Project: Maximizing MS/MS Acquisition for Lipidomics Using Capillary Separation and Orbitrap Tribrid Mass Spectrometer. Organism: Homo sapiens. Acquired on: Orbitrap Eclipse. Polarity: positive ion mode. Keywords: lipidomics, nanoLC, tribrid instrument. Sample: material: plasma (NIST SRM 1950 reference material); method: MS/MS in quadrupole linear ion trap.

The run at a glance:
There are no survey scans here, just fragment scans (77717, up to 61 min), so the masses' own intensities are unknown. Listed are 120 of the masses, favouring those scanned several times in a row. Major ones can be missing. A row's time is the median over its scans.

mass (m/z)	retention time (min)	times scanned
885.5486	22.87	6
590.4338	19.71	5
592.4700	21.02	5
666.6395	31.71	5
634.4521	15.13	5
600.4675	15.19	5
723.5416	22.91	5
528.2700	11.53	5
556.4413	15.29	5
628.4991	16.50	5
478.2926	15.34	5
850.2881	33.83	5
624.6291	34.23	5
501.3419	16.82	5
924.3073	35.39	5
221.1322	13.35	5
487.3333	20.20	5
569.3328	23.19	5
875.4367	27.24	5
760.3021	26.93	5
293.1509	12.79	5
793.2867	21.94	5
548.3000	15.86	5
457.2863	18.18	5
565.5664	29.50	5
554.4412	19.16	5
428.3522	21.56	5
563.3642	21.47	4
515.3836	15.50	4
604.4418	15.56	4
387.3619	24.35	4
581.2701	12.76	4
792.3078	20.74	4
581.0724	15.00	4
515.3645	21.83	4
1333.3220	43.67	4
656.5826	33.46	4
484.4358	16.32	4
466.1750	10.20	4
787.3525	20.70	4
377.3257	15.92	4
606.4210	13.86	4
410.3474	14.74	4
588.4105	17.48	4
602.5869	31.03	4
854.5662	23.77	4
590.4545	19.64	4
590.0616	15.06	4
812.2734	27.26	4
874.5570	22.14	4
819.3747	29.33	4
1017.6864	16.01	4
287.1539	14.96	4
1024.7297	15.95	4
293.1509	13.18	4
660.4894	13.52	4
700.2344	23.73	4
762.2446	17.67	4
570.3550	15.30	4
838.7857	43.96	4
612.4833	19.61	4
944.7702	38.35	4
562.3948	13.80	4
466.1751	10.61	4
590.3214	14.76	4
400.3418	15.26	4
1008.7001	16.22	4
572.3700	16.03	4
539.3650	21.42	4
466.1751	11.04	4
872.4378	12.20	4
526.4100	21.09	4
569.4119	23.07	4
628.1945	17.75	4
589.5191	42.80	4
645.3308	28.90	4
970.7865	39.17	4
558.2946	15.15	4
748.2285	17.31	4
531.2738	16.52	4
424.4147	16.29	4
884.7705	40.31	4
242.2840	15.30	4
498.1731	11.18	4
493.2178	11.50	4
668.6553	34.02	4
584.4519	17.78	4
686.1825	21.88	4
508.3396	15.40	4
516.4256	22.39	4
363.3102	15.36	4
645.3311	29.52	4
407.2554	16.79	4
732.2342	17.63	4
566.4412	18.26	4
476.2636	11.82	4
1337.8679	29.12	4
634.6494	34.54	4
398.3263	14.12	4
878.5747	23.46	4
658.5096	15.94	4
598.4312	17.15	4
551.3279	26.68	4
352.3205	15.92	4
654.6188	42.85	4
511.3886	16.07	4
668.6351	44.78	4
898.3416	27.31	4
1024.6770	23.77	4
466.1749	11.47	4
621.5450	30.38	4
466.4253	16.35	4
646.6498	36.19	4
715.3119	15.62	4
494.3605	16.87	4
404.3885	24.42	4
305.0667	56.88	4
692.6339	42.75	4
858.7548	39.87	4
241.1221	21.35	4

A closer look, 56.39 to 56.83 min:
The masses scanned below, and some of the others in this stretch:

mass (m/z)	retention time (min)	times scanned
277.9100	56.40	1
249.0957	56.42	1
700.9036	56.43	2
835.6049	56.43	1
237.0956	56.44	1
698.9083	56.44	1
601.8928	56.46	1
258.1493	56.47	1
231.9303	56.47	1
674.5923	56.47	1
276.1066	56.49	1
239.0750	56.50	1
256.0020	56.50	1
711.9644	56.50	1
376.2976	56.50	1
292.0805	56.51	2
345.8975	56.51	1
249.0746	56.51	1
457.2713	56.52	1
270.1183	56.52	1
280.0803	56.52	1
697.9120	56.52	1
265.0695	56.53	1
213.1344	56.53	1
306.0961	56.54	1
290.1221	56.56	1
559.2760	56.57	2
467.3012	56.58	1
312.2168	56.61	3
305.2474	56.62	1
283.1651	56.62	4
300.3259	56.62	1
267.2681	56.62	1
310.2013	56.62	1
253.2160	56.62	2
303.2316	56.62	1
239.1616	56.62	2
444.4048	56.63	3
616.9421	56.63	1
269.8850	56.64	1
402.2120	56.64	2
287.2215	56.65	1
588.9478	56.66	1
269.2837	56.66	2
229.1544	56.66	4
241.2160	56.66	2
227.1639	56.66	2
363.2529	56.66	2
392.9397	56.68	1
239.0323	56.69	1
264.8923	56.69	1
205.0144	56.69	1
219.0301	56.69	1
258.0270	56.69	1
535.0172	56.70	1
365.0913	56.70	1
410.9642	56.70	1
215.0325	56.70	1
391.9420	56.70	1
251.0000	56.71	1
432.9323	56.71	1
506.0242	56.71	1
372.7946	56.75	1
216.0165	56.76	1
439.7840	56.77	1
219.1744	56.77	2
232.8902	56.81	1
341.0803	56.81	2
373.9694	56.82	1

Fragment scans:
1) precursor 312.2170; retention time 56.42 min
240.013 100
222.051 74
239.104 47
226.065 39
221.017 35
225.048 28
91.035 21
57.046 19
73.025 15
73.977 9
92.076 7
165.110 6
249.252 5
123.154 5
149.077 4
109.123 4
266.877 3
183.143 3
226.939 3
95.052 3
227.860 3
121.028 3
Ion formula probably C17H30NO4+. Some main peaks are unassigned, so the spectrum may be mixed.

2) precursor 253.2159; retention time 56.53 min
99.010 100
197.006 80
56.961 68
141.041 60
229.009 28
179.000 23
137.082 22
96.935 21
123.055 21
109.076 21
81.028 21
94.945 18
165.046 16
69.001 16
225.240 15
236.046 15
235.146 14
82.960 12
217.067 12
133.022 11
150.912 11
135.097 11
No formula scored well. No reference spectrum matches.

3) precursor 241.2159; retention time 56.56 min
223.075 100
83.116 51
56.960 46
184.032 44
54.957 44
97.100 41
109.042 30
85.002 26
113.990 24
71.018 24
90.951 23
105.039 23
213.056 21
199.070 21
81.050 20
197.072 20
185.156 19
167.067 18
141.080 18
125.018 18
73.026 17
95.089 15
No formula scored well. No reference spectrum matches.

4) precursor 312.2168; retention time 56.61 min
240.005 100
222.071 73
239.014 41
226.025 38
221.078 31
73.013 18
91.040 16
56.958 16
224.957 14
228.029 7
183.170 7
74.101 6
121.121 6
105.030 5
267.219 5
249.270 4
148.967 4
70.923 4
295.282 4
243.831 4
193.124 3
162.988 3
Ion formula probably C17H30NO4+. Some main peaks are unassigned, so the spectrum may be mixed.

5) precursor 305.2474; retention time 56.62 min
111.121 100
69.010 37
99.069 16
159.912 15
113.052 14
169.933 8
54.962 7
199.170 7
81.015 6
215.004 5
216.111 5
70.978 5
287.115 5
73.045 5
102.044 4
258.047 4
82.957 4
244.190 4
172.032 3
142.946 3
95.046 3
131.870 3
Ion formula probably C20H33O2+. Some main peaks are unassigned, so the spectrum may be mixed.

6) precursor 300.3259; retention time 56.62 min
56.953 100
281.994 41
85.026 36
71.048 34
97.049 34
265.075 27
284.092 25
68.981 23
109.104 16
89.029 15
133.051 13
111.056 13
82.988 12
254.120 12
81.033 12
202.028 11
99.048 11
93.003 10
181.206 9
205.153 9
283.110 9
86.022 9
No formula scored well. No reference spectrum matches.

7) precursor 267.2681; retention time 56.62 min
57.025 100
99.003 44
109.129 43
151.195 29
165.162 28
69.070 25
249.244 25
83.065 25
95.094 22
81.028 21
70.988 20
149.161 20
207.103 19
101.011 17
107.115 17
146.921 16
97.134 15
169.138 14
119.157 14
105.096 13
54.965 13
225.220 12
Ion formula probably C18H35O+. Some main peaks are unassigned, so the spectrum may be mixed.

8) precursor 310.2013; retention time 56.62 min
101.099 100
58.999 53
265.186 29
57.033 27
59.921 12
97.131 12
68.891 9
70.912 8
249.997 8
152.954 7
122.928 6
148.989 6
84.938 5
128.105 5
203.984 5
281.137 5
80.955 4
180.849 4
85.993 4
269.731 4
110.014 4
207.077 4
Ion formula probably C17H28NO4+. Some main peaks are unassigned, so the spectrum may be mixed.

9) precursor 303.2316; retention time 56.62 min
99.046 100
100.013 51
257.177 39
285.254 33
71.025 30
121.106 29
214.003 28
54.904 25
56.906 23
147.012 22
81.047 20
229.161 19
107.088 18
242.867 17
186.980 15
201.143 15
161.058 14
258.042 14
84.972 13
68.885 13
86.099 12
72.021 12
Ion formula probably C20H31O2+. Some main peaks are unassigned, so the spectrum may be mixed.

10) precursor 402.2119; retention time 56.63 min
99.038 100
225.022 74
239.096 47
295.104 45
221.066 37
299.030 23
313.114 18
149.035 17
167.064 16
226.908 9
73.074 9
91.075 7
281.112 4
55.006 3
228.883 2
Likely siloxane background ion. A better scan would help confirm this. Estimated probability 0.93.

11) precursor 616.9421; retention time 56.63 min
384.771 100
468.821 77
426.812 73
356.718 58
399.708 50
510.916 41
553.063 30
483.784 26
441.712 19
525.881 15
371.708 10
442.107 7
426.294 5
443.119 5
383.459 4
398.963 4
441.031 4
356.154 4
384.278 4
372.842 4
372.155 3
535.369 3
Likely inorganic or metal-containing ion. Estimated probability 0.65.

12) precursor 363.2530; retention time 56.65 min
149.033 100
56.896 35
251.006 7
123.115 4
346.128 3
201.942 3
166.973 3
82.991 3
Ion formula C22H35O4+; adduct and structure open. A better scan would help confirm this. Some main peaks are unassigned, so the spectrum may be mixed.

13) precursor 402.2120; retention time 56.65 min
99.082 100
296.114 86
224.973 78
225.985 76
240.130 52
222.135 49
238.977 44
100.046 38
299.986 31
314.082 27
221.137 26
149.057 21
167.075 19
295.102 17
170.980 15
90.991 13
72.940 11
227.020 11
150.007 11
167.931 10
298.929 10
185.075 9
Likely siloxane background ion. A better scan would help confirm this. Estimated probability 0.93.

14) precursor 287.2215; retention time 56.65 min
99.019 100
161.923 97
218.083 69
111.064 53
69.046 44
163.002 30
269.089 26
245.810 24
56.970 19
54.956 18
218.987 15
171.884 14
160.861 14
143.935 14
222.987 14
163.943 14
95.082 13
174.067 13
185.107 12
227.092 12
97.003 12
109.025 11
Ion formula probably C16H31O4+. A better scan would help confirm this. Some main peaks are unassigned, so the spectrum may be mixed.

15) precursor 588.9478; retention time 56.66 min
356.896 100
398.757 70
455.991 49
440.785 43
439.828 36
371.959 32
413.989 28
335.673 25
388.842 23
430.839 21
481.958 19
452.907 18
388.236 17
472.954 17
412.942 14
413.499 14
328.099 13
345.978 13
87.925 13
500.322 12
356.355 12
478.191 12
Likely inorganic or metal-containing ion. Estimated probability 0.65.

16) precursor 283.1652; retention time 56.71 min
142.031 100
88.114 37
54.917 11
Ion formula probably C14H23N2O4+. A better scan would help confirm this. Some main peaks are unassigned, so the spectrum may be mixed.

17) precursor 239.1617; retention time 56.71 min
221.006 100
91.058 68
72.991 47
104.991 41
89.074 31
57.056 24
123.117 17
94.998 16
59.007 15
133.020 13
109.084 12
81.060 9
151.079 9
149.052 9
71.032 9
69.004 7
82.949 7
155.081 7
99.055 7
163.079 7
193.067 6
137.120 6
No formula scored well. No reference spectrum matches.

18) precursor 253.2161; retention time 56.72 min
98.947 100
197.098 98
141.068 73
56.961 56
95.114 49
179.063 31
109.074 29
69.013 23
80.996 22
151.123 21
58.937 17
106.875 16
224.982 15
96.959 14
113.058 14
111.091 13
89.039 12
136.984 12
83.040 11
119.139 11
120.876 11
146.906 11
No formula scored well. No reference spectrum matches.

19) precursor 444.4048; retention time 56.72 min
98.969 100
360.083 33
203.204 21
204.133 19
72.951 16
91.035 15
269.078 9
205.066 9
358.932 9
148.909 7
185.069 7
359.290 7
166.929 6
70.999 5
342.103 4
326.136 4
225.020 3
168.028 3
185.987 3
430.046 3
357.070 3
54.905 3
Ion formula C26H54NO4+; adduct and structure open. A better scan would help confirm this. Some main peaks are unassigned, so the spectrum may be mixed.

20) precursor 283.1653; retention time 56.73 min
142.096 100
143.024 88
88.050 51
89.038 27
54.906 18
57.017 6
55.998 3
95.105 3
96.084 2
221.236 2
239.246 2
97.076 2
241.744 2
Ion formula probably C14H23N2O4+. A better scan would help confirm this.

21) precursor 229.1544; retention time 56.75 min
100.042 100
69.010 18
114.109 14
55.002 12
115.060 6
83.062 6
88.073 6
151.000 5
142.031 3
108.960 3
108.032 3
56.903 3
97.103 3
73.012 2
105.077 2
Ion formula probably C11H21N2O3+. A better scan would help confirm this. Some main peaks are unassigned, so the spectrum may be mixed.

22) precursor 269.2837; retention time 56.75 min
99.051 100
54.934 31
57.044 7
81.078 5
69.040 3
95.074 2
Ion formula probably C18H37O+. A better scan would help confirm this. Some main peaks are unassigned, so the spectrum may be mixed.

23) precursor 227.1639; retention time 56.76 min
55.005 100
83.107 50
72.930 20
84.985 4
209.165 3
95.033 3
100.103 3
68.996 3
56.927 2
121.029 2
Ion formula C13H23O3+; adduct and structure open. A better scan would help confirm this. Some main peaks are unassigned, so the spectrum may be mixed.

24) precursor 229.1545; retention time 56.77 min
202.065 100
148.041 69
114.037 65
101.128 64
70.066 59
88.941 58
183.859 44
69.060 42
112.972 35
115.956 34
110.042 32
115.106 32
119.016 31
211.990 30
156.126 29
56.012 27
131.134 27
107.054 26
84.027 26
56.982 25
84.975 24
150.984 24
Ion formula probably C11H21N2O3+. A better scan would help confirm this. Some main peaks are unassigned, so the spectrum may be mixed.

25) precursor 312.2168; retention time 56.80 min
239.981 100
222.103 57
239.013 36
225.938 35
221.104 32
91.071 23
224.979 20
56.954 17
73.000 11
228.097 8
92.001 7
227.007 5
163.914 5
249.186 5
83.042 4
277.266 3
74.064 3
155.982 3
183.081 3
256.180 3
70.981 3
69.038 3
Ion formula probably C17H30NO4+. This ion alone may not settle the call. Some main peaks are unassigned, so the spectrum may be mixed.

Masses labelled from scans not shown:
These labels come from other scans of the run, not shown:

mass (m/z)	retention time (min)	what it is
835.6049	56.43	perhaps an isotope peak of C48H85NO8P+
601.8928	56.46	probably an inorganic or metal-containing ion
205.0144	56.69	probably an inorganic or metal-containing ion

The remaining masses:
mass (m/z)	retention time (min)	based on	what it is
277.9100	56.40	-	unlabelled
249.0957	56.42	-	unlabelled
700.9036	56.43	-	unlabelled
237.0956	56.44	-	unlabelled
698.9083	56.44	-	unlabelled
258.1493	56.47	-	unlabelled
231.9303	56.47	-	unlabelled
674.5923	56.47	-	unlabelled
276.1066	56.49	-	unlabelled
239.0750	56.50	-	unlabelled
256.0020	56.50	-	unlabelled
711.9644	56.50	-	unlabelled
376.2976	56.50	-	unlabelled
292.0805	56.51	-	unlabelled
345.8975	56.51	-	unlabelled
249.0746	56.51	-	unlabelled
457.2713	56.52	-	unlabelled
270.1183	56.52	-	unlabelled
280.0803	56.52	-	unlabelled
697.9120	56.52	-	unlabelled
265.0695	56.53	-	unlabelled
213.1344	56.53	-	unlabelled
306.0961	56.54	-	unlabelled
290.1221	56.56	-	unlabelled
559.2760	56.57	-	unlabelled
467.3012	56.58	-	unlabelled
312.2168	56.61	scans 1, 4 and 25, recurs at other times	tentatively C17H30NO4+ (the spectrum may be mixed) (perhaps background, or a peak's tail)
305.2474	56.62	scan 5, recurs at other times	tentatively C20H33O2+ (the spectrum may be mixed) (perhaps background, or a peak's tail)
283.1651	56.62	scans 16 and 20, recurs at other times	tentatively C14H23N2O4+ (the spectrum may be mixed) (perhaps background, or a peak's tail)
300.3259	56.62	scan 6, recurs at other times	unlabelled (perhaps background, or a peak's tail)
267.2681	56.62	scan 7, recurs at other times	tentatively C18H35O+ (the spectrum may be mixed) (perhaps background, or a peak's tail)
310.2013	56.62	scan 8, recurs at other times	tentatively C17H28NO4+ (the spectrum may be mixed) (perhaps background, or a peak's tail)
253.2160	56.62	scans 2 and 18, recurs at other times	unlabelled (perhaps background, or a peak's tail)
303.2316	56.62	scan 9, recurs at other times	tentatively C20H31O2+ (the spectrum may be mixed) (perhaps background, or a peak's tail)
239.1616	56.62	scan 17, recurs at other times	unlabelled (perhaps background, or a peak's tail)
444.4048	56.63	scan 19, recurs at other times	probably C26H54NO4+ (the spectrum may be mixed) (perhaps background, or a peak's tail)
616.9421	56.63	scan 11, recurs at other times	probably an inorganic or metal-containing ion (perhaps background, or a peak's tail)
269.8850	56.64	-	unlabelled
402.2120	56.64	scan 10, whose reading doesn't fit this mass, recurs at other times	unlabelled (perhaps background, or a peak's tail)
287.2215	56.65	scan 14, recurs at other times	tentatively C16H31O4+ (the spectrum may be mixed) (perhaps background, or a peak's tail)
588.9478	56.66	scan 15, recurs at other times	probably an inorganic or metal-containing ion (perhaps background, or a peak's tail)
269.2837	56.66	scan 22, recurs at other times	tentatively C18H37O+ (the spectrum may be mixed) (perhaps background, or a peak's tail)
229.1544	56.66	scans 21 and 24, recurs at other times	tentatively C11H21N2O3+ (the spectrum may be mixed) (perhaps background, or a peak's tail)
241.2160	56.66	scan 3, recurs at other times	unlabelled (perhaps background, or a peak's tail)
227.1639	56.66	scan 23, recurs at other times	probably C13H23O3+ (the spectrum may be mixed) (perhaps background, or a peak's tail)
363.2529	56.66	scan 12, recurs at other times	probably C22H35O4+ (the spectrum may be mixed) (perhaps background, or a peak's tail)
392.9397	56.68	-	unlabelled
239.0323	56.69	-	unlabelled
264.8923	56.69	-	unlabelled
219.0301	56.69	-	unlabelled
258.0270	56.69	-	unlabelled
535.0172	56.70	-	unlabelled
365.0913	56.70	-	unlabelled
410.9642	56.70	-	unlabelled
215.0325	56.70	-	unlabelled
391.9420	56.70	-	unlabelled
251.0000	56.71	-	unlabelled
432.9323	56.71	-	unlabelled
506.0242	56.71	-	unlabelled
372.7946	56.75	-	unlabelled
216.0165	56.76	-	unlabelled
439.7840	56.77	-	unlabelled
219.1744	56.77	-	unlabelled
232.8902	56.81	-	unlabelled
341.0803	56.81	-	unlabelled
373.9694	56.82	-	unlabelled